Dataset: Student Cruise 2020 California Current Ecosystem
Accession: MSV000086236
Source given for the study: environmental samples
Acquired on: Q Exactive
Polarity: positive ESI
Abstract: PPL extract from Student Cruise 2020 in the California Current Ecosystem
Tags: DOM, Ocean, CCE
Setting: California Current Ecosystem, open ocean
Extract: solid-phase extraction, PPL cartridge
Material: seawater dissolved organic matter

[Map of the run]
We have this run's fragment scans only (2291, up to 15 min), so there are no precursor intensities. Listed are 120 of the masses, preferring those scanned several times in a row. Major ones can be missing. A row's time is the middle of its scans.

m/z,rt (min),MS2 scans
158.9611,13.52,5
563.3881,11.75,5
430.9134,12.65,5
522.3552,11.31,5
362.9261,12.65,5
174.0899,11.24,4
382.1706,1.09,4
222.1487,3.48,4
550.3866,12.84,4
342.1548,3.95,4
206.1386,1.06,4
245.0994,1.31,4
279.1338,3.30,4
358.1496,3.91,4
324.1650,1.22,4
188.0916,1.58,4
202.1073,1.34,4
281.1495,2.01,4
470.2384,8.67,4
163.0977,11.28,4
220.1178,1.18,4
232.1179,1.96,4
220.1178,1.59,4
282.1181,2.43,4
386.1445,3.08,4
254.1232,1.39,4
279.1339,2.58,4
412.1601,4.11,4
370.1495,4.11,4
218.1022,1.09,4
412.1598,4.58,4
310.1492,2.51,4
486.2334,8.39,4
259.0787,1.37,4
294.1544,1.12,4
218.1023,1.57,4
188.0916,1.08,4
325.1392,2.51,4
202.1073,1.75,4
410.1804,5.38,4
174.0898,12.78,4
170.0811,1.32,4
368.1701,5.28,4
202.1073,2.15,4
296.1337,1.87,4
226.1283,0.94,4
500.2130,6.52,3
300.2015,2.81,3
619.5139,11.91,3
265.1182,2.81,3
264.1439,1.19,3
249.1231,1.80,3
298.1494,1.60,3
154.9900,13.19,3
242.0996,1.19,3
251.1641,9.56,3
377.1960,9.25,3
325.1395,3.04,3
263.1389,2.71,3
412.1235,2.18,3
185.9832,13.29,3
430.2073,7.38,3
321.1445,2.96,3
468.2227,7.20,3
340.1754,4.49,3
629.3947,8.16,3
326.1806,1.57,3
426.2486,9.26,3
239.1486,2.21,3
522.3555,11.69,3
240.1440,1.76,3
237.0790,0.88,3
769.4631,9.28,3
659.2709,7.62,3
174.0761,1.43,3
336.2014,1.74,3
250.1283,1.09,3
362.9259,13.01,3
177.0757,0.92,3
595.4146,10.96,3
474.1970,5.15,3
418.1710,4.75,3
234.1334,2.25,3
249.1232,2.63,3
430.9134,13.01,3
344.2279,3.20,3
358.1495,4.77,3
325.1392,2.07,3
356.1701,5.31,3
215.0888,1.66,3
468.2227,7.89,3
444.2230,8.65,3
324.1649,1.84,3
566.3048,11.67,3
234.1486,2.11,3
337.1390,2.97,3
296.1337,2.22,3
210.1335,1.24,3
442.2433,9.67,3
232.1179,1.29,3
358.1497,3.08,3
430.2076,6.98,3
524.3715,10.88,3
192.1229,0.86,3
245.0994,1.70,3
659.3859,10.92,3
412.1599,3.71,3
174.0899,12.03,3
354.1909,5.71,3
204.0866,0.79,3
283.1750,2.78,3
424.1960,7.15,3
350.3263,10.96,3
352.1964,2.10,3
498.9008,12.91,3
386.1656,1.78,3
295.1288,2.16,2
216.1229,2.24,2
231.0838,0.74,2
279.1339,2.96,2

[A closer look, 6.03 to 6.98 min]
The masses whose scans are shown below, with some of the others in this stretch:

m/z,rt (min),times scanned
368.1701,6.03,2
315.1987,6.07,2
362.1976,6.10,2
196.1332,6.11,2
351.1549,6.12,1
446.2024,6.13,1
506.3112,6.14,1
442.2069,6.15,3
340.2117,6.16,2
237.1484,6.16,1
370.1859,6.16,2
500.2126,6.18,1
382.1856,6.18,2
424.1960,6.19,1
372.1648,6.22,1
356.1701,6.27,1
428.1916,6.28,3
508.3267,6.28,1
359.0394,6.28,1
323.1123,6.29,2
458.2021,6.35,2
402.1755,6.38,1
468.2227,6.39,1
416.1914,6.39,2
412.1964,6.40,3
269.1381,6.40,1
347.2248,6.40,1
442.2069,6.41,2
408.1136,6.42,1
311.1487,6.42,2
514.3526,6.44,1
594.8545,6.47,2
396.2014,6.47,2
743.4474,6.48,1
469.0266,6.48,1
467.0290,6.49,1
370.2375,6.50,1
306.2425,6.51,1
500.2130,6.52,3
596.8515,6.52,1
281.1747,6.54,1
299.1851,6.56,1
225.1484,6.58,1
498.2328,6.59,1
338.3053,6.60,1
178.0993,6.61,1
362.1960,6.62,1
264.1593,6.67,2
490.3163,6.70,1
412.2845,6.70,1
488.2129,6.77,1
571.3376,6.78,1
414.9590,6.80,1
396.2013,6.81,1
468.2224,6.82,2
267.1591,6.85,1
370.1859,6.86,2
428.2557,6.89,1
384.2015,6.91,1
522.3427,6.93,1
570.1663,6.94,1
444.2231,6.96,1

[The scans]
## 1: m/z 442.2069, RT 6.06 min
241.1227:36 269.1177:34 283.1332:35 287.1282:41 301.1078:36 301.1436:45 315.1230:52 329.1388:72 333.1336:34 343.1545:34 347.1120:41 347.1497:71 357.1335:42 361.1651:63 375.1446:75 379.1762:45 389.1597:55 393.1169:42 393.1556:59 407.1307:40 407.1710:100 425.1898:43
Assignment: Likely formula C21H28O9 ([M+NH4]+, ion C21H32NO9+).
Assigned peaks:
- 407.1710 = C21H27O8+
- 393.1556 = C20H25O8+
- 389.1597 = C21H25O7+
- 379.1762 = C20H27O7+
- 375.1446 = C20H23O7+
- 361.1651 = C20H25O6+
- 357.1335 = C20H21O6+
- 347.1497 = C19H23O6+
- 343.1545 = C20H23O5+
- 333.1336 = C18H21O6+
- 329.1388 = C19H21O5+
- 315.1230 = C18H19O5+
- 301.1436 = C18H21O4+
- 283.1332 = C18H19O3+
- 241.1227 = C16H17O2+

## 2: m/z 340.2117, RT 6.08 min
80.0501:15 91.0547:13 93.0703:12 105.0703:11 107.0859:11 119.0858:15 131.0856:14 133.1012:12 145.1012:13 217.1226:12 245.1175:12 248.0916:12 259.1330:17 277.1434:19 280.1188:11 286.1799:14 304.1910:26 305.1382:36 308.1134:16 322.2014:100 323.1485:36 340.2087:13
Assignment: Ion formula C18H30NO5+; adduct and structure open.
Assigned peaks:
- 322.2014 = C18H28NO4+
- 304.1910 = C18H26NO3+
- 277.1434 = C16H21O4+
- 259.1330 = C16H19O3+
- 245.1175 = C15H17O3+
- 145.1012 = C11H13+
- 133.1012 = C10H13+
- 131.0856 = C10H11+
- 119.0858 = C9H11+
- 107.0859 = C8H11+
- 105.0703 = C8H9+
- 93.0703 = C7H9+
- 91.0547 = C7H7+
- 80.0501 = C5H6N+

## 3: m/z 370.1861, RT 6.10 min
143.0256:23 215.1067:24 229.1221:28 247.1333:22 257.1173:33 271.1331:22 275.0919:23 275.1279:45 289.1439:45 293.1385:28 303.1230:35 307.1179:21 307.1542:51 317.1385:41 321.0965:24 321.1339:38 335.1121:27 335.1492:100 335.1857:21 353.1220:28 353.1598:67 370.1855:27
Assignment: Likely formula C18H24O7 ([M+NH4]+, ion C18H28NO7+).
Assigned peaks:
- 370.1855 = C18H28NO7+ (precursor)
- 353.1598 = C18H25O7+
- 335.1492 = C18H23O6+
- 321.1339 = C17H21O6+
- 317.1385 = C18H21O5+
- 307.1542 = C17H23O5+
- 307.1179 = C16H19O6+
- 303.1230 = C17H19O5+
- 293.1385 = C16H21O5+
- 289.1439 = C17H21O4+
- 275.1279 = C16H19O4+
- 275.0919 = C15H15O5+
- 271.1331 = C17H19O3+
- 257.1173 = C16H17O3+
- 247.1333 = C15H19O3+
- 229.1221 = C15H17O2+

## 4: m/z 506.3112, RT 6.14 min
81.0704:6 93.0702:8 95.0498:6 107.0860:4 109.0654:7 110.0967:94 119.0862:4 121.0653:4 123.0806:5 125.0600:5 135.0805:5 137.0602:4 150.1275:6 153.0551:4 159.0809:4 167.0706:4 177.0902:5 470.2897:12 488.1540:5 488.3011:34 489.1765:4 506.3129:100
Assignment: Ion formula probably C28H44NO7+.
Assigned peaks:
- 506.3129 = C28H44NO7+ (precursor)
- 488.3011 = C28H42NO6+
- 167.0706 = C9H11O3+
- 159.0809 = C11H11O+
- 153.0551 = C8H9O3+
- 150.1275 = C10H16N+
- 137.0602 = C8H9O2+
- 135.0805 = C9H11O+
- 125.0600 = C7H9O2+
- 123.0806 = C8H11O+
- 121.0653 = C8H9O+
- 119.0862 = C9H11+
- 110.0967 = C7H12N+
- 109.0654 = C7H9O+
- 107.0860 = C8H11+
- 95.0498 = C6H7O+
- 93.0702 = C7H9+
- 81.0704 = C6H9+

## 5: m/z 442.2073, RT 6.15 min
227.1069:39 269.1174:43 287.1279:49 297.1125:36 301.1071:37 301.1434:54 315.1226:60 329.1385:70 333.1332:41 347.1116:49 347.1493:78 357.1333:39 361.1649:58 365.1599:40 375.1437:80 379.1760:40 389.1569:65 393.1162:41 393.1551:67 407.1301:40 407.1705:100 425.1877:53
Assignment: Likely formula C21H28O9 ([M+NH4]+, ion C21H32NO9+).
Assigned peaks:
- 407.1705 = C21H27O8+
- 393.1551 = C20H25O8+
- 379.1760 = C20H27O7+
- 375.1437 = C20H23O7+
- 365.1599 = C19H25O7+
- 361.1649 = C20H25O6+
- 357.1333 = C20H21O6+
- 347.1493 = C19H23O6+
- 333.1332 = C18H21O6+
- 329.1385 = C19H21O5+
- 315.1226 = C18H19O5+
- 301.1434 = C18H21O4+
- 297.1125 = C18H17O4+
- 227.1069 = C15H15O2+

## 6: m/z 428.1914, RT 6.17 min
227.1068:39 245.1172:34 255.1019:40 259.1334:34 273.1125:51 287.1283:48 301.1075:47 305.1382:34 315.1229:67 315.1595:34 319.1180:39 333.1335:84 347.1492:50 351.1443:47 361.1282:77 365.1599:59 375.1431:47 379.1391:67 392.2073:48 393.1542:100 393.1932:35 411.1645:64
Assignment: Likely formula C20H26O9 ([M+NH4]+, ion C20H30NO9+).
Assigned peaks:
- 393.1542 = C20H25O8+
- 379.1391 = C19H23O8+
- 365.1599 = C19H25O7+
- 361.1282 = C19H21O7+
- 351.1443 = C18H23O7+
- 347.1492 = C19H23O6+
- 333.1335 = C18H21O6+
- 319.1180 = C17H19O6+
- 315.1595 = C19H23O4+
- 315.1229 = C18H19O5+
- 301.1075 = C17H17O5+
- 287.1283 = C17H19O4+
- 259.1334 = C16H19O3+
- 245.1172 = C15H17O3+
- 227.1068 = C15H15O2+

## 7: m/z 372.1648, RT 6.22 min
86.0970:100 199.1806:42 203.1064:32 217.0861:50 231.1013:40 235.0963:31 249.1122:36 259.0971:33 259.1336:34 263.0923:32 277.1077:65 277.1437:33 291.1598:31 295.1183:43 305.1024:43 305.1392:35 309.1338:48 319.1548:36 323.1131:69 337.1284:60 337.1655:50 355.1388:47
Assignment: Ion formula C17H26NO8+; adduct and structure open.
Assigned peaks:
- 355.1388 = C17H23O8+
- 337.1284 = C17H21O7+
- 323.1131 = C16H19O7+
- 309.1338 = C16H21O6+
- 305.1024 = C16H17O6+
- 295.1183 = C15H19O6+
- 277.1437 = C16H21O4+
- 277.1077 = C15H17O5+
- 263.0923 = C14H15O5+
- 259.1336 = C16H19O3+
- 259.0971 = C15H15O4+
- 249.1122 = C14H17O4+
- 235.0963 = C13H15O4+
- 231.1013 = C14H15O3+
- 203.1064 = C13H15O2+

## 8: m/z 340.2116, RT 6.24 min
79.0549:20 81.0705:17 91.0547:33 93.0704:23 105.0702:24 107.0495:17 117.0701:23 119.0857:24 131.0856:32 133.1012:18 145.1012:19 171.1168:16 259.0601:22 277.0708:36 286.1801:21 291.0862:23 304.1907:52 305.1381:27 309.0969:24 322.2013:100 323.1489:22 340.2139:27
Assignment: Ion formula C18H30NO5+; adduct and structure open.
Assigned peaks:
- 340.2139 = C18H30NO5+ (precursor)
- 322.2013 = C18H28NO4+
- 304.1907 = C18H26NO3+
- 286.1801 = C18H24NO2+
- 171.1168 = C13H15+
- 145.1012 = C11H13+
- 133.1012 = C10H13+
- 131.0856 = C10H11+
- 119.0857 = C9H11+
- 117.0701 = C9H9+
- 107.0495 = C7H7O+
- 105.0702 = C8H9+
- 93.0704 = C7H9+
- 91.0547 = C7H7+
- 81.0705 = C6H9+
- 79.0549 = C6H7+

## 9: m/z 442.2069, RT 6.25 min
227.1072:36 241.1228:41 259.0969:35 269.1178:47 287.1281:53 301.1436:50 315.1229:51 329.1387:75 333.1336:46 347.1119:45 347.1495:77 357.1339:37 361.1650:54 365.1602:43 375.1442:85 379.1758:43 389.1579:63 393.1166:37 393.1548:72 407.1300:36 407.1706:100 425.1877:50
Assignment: Likely formula C21H28O9 ([M+NH4]+, ion C21H32NO9+).
Assigned peaks:
- 407.1706 = C21H27O8+
- 393.1548 = C20H25O8+
- 379.1758 = C20H27O7+
- 375.1442 = C20H23O7+
- 365.1602 = C19H25O7+
- 361.1650 = C20H25O6+
- 357.1339 = C20H21O6+
- 347.1495 = C19H23O6+
- 333.1336 = C18H21O6+
- 329.1387 = C19H21O5+
- 315.1229 = C18H19O5+
- 301.1436 = C18H21O4+
- 241.1228 = C16H17O2+
- 227.1072 = C15H15O2+

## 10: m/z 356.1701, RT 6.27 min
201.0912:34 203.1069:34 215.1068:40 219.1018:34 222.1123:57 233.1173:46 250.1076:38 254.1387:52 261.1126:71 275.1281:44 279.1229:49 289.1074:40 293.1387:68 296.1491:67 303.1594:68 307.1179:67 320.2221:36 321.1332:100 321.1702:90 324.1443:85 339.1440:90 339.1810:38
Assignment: Ion formula C17H26NO7+; adduct and structure open.
Assigned peaks:
- 339.1440 = C17H23O7+
- 324.1443 = C16H22NO6+
- 321.1332 = C17H21O6+
- 307.1179 = C16H19O6+
- 296.1491 = C15H22NO5+
- 293.1387 = C16H21O5+
- 289.1074 = C16H17O5+
- 279.1229 = C15H19O5+
- 275.1281 = C16H19O4+
- 261.1126 = C15H17O4+
- 254.1387 = C13H20NO4+
- 250.1076 = C13H16NO4+
- 233.1173 = C14H17O3+
- 222.1123 = C12H16NO3+
- 219.1018 = C13H15O3+
- 215.1068 = C14H15O2+
- 203.1069 = C13H15O2+

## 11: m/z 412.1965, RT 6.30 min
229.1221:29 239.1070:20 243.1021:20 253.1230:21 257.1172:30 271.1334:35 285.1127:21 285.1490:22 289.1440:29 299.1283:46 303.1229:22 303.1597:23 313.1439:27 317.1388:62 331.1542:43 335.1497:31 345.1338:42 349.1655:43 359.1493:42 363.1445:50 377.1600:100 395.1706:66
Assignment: Likely formula C20H26O8 ([M+NH4]+, ion C20H30NO8+).
Assigned peaks:
- 395.1706 = C20H27O8+
- 377.1600 = C20H25O7+
- 363.1445 = C19H23O7+
- 359.1493 = C20H23O6+
- 349.1655 = C19H25O6+
- 345.1338 = C19H21O6+
- 335.1497 = C18H23O6+
- 331.1542 = C19H23O5+
- 317.1388 = C18H21O5+
- 313.1439 = C19H21O4+
- 303.1597 = C18H23O4+
- 303.1229 = C17H19O5+
- 299.1283 = C18H19O4+
- 289.1440 = C17H21O4+
- 285.1490 = C18H21O3+
- 285.1127 = C17H17O4+
- 271.1334 = C17H19O3+
- 253.1230 = C17H17O2+
- 229.1221 = C15H17O2+

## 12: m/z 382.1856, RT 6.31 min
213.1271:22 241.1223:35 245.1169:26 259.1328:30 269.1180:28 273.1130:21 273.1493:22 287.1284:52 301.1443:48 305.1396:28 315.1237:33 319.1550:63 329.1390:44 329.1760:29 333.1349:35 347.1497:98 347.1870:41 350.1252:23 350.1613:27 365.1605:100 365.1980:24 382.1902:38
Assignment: Ion formula C19H28NO7+; adduct and structure open.
Assigned peaks:
- 382.1902 = C19H28NO7+ (precursor)
- 365.1605 = C19H25O7+
- 350.1613 = C18H24NO6+
- 347.1497 = C19H23O6+
- 333.1349 = C18H21O6+
- 329.1390 = C19H21O5+
- 319.1550 = C18H23O5+
- 315.1237 = C18H19O5+
- 305.1396 = C17H21O5+
- 301.1443 = C18H21O4+
- 287.1284 = C17H19O4+
- 273.1493 = C17H21O3+
- 273.1130 = C16H17O4+
- 269.1180 = C17H17O3+
- 259.1328 = C16H19O3+
- 245.1169 = C15H17O3+
- 241.1223 = C16H17O2+
- 213.1271 = C15H17O+

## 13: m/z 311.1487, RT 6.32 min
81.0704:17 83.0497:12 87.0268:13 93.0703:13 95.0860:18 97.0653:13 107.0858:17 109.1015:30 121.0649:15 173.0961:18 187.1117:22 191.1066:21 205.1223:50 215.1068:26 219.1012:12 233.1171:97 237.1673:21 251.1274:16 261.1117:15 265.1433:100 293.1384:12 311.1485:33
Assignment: Likely formula C16H22O6 ([M+H]+, ion C16H23O6+).
Assigned peaks:
- 311.1485 = C16H23O6+ (precursor)
- 293.1384 = C16H21O5+
- 265.1433 = C15H21O4+
- 233.1171 = C14H17O3+
- 219.1012 = C13H15O3+
- 215.1068 = C14H15O2+
- 205.1223 = C13H17O2+
- 191.1066 = C12H15O2+
- 187.1117 = C13H15O+
- 173.0961 = C12H13O+
- 121.0649 = C8H9O+
- 109.1015 = C8H13+
- 107.0858 = C8H11+
- 97.0653 = C6H9O+
- 95.0860 = C7H11+
- 93.0703 = C7H9+
- 83.0497 = C5H7O+
- 81.0704 = C6H9+

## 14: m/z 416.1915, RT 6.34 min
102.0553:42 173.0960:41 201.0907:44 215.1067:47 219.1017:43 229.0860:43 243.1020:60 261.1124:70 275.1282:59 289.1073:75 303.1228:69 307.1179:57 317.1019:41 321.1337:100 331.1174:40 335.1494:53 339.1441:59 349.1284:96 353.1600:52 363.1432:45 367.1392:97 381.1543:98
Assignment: Ion formula C19H30NO9+; adduct and structure open.
Assigned peaks:
- 381.1543 = C19H25O8+
- 367.1392 = C18H23O8+
- 353.1600 = C18H25O7+
- 349.1284 = C18H21O7+
- 339.1441 = C17H23O7+
- 335.1494 = C18H23O6+
- 321.1337 = C17H21O6+
- 317.1019 = C17H17O6+
- 307.1179 = C16H19O6+
- 303.1228 = C17H19O5+
- 289.1073 = C16H17O5+
- 275.1282 = C16H19O4+
- 219.1017 = C13H15O3+
- 215.1067 = C14H15O2+
- 201.0907 = C13H13O2+
- 173.0960 = C12H13O+

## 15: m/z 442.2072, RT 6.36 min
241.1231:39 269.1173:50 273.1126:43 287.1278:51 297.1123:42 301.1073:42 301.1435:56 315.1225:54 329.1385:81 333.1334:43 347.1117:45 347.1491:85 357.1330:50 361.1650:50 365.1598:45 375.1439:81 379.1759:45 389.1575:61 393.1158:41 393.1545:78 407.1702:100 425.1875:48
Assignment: Likely formula C21H28O9 ([M+NH4]+, ion C21H32NO9+).
Assigned peaks:
- 407.1702 = C21H27O8+
- 393.1545 = C20H25O8+
- 379.1759 = C20H27O7+
- 375.1439 = C20H23O7+
- 365.1598 = C19H25O7+
- 361.1650 = C20H25O6+
- 347.1491 = C19H23O6+
- 333.1334 = C18H21O6+
- 329.1385 = C19H21O5+
- 301.1435 = C18H21O4+
- 297.1123 = C18H17O4+
- 241.1231 = C16H17O2+

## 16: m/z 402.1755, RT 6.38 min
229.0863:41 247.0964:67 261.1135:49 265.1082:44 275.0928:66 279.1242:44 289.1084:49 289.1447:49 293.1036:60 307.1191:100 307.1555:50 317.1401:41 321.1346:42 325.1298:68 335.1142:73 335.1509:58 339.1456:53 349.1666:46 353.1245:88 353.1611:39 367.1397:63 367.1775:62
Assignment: Likely formula C18H24O9 ([M+NH4]+, ion C18H28NO9+).
Assigned peaks:
- 367.1397 = C18H23O8+
- 353.1245 = C17H21O8+
- 339.1456 = C17H23O7+
- 335.1142 = C17H19O7+
- 325.1298 = C16H21O7+
- 321.1346 = C17H21O6+
- 307.1555 = C17H23O5+
- 307.1191 = C16H19O6+
- 293.1036 = C15H17O6+
- 289.1447 = C17H21O4+
- 289.1084 = C16H17O5+
- 279.1242 = C15H19O5+
- 275.0928 = C15H15O5+
- 265.1082 = C14H17O5+
- 261.1135 = C15H17O4+

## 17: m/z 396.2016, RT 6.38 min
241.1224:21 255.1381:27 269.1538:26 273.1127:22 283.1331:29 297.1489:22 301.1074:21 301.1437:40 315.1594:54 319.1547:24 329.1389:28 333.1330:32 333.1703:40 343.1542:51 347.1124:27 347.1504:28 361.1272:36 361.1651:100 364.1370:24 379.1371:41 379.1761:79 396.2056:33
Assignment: Likely formula C20H26O7 ([M+NH4]+, ion C20H30NO7+).
Assigned peaks:
- 396.2056 = C20H30NO7+ (precursor)
- 379.1761 = C20H27O7+
- 361.1651 = C20H25O6+
- 347.1504 = C19H23O6+
- 343.1542 = C20H23O5+
- 333.1703 = C19H25O5+
- 329.1389 = C19H21O5+
- 319.1547 = C18H23O5+
- 315.1594 = C19H23O4+
- 301.1437 = C18H21O4+
- 301.1074 = C17H17O5+
- 297.1489 = C19H21O3+
- 283.1331 = C18H19O3+
- 269.1538 = C18H21O2+
- 255.1381 = C17H19O2+

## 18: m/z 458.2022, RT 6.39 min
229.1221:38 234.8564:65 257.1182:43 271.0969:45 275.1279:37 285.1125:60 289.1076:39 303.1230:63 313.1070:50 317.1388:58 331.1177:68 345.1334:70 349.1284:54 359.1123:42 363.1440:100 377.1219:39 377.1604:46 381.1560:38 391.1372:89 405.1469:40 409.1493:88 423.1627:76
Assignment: Likely formula C21H28O10 ([M+NH4]+, ion C21H32NO10+).
Assigned peaks:
- 409.1493 = C20H25O9+
- 381.1560 = C19H25O8+
- 377.1604 = C20H25O7+
- 363.1440 = C19H23O7+
- 349.1284 = C18H21O7+
- 345.1334 = C19H21O6+
- 331.1177 = C18H19O6+
- 317.1388 = C18H21O5+
- 313.1070 = C18H17O5+
- 275.1279 = C16H19O4+
- 229.1221 = C15H17O2+

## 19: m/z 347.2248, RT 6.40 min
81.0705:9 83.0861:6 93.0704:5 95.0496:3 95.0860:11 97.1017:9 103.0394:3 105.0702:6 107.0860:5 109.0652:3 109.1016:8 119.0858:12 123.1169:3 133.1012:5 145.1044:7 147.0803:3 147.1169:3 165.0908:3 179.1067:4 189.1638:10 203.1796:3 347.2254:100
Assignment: C18H35O4S+ fits the precursor's mass; [M+H]+ of C18H34O4S. Structure not assigned.
Assigned peaks:
- 347.2254 = C18H35O4S+ (precursor)
- 203.1796 = C15H23+
- 189.1638 = C14H21+
- 179.1067 = C11H15O2+
- 165.0908 = C10H13O2+
- 147.1169 = C11H15+
- 147.0803 = C10H11O+
- 145.1044 = C8H17S+
- 133.1012 = C10H13+
- 123.1169 = C9H15+
- 119.0858 = C9H11+
- 109.1016 = C8H13+
- 109.0652 = C7H9O+
- 107.0860 = C8H11+
- 105.0702 = C8H9+
- 103.0394 = C4H7O3+
- 97.1017 = C7H13+
- 95.0860 = C7H11+
- 95.0496 = C6H7O+
- 93.0704 = C7H9+
- 83.0861 = C6H11+
- 81.0705 = C6H9+

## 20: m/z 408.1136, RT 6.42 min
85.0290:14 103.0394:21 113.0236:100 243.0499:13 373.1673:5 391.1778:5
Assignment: Likely formula C15H18O12 ([M+NH4]+, ion C15H22NO12+).
Assigned peaks:
- 243.0499 = C10H11O7+
- 113.0236 = C5H5O3+
- 103.0394 = C4H7O3+
- 85.0290 = C4H5O2+

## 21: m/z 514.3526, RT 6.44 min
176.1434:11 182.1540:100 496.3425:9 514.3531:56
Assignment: Ion formula probably C31H48NO5+.
Assigned peaks:
- 514.3531 = C31H48NO5+ (precursor)
- 496.3425 = C31H46NO4+
- 182.1540 = C11H20NO+
- 176.1434 = C12H18N+

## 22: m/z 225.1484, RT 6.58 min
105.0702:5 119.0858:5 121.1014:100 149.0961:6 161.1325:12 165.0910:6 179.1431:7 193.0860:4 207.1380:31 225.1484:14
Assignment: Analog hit: 2-Methyl-3-methoxy-4-phenylbutyric acid | COC(Cc1ccccc1)C(C)C(=O)O | [M+H]+ | delta +16.0313 | +CH4. So [M+H]+ of C13H20O3. The formula is firmer than the structure.
Assigned peaks:
- 225.1484 = C13H21O3+ (precursor)
- 207.1380 = C13H19O2+
- 179.1431 = C12H19O+
- 165.0910 = C10H13O2+
- 161.1325 = C12H17+
- 149.0961 = C10H13O+
- 121.1014 = C9H13+
- 119.0858 = C9H11+
- 105.0702 = C8H9+

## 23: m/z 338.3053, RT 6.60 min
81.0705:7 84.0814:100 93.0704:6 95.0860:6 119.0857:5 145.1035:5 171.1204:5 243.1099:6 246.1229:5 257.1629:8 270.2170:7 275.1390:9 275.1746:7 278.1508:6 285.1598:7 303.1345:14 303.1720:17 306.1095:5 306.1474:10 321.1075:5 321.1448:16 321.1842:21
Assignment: Ion formula C21H40NO2+; adduct and structure open.
Assigned peaks:
- 119.0857 = C9H11+
- 95.0860 = C7H11+
- 93.0704 = C7H9+
- 84.0814 = C5H10N+
- 81.0705 = C6H9+

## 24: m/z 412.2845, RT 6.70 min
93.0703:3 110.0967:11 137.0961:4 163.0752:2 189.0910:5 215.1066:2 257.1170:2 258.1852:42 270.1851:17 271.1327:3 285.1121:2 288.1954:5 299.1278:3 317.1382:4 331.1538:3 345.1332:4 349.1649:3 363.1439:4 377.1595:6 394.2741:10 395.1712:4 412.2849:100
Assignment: Ion formula C26H38NO3+; adduct and structure open.
Assigned peaks:
- 412.2849 = C26H38NO3+ (precursor)
- 394.2741 = C26H36NO2+
- 271.1327 = C17H19O3+
- 270.1851 = C18H24NO+
- 258.1852 = C17H24NO+
- 257.1170 = C16H17O3+
- 215.1066 = C14H15O2+
- 189.0910 = C12H13O2+
- 163.0752 = C10H11O2+
- 137.0961 = C9H13O+
- 110.0967 = C7H12N+
- 93.0703 = C7H9+

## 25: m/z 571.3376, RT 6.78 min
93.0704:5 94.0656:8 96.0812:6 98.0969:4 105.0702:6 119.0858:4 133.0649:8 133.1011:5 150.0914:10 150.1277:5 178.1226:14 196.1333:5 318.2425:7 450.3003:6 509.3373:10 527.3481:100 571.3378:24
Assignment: Likely formula C32H46N2O7 ([M+H]+, ion C32H47N2O7+).
Assigned peaks:
- 571.3378 = C32H47N2O7+ (precursor)
- 527.3481 = C31H47N2O5+
- 509.3373 = C31H45N2O4+
- 450.3003 = C29H40NO3+
- 196.1333 = C11H18NO2+
- 178.1226 = C11H16NO+
- 150.1277 = C10H16N+
- 150.0914 = C9H12NO+
- 133.1011 = C10H13+
- 133.0649 = C9H9O+
- 119.0858 = C9H11+
- 105.0702 = C8H9+
- 98.0969 = C6H12N+
- 96.0812 = C6H10N+
- 94.0656 = C6H8N+
- 93.0704 = C7H9+

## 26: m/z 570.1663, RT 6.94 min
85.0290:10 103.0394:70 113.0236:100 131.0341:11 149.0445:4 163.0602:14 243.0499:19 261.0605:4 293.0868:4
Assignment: Likely formula C21H28O17 ([M+NH4]+, ion C21H32NO17+). Likely class: Carboxylic acids and derivatives.
Assigned peaks:
- 293.0868 = C11H17O9+
- 261.0605 = C10H13O8+
- 243.0499 = C10H11O7+
- 163.0602 = C6H11O5+
- 149.0445 = C5H9O5+
- 131.0341 = C5H7O4+
- 113.0236 = C5H5O3+
- 103.0394 = C4H7O3+
- 85.0290 = C4H5O2+

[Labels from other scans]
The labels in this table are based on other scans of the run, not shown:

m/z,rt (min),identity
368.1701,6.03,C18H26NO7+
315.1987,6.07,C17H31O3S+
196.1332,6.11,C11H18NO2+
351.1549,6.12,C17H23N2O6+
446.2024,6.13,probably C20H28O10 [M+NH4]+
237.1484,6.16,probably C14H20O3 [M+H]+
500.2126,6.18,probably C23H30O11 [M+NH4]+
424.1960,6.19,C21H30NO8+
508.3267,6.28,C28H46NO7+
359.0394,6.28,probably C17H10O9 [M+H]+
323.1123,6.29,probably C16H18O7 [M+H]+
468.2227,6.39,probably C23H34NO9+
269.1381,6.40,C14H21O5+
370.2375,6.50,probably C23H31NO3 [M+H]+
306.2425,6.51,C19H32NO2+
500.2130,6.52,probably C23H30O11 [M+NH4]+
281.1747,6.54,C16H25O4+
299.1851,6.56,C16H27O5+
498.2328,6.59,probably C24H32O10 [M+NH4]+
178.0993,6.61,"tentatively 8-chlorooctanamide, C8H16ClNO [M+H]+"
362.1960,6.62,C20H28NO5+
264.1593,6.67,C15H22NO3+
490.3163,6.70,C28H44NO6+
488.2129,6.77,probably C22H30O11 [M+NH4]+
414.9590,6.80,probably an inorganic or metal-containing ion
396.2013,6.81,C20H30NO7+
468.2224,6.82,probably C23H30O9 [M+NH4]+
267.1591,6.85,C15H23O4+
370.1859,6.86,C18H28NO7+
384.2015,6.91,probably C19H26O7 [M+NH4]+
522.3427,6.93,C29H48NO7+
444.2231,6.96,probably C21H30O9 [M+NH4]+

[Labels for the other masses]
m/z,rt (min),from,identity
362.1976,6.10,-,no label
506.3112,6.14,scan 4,tentatively C28H44NO7+
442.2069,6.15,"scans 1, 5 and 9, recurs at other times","probably C21H28O9 [M+NH4]+ (perhaps background, or a peak's tail)"
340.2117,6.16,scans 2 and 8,C18H30NO5+
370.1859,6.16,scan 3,probably C18H24O7 [M+NH4]+
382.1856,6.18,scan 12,C19H28NO7+
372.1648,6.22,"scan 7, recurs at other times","C17H26NO8+ (perhaps background, or a peak's tail)"
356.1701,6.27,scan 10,C17H26NO7+
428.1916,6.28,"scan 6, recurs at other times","probably C20H26O9 [M+NH4]+ (perhaps background, or a peak's tail)"
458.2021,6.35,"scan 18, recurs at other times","probably C21H28O10 [M+NH4]+ (perhaps background, or a peak's tail)"
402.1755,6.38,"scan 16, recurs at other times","probably C18H24O9 [M+NH4]+ (perhaps background, or a peak's tail)"
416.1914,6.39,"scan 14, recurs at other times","C19H30NO9+ (perhaps background, or a peak's tail)"
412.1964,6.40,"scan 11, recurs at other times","probably C20H26O8 [M+NH4]+ (perhaps background, or a peak's tail)"
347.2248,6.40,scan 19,probably C18H34O4S [M+H]+
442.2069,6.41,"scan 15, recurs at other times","probably C21H28O9 [M+NH4]+ (perhaps background, or a peak's tail)"
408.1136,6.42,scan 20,probably C15H18O12 [M+NH4]+
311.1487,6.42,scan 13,probably C16H22O6 [M+H]+
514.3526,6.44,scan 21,tentatively C31H48NO5+
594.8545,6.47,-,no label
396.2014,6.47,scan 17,probably C20H26O7 [M+NH4]+
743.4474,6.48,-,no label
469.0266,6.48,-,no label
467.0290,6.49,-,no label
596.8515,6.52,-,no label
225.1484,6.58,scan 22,probably C13H20O3 [M+H]+
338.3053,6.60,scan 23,C21H40NO2+
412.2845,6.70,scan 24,C26H38NO3+
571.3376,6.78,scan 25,probably C32H46N2O7 [M+H]+
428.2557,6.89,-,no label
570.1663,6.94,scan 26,probably C21H28O17 [M+NH4]+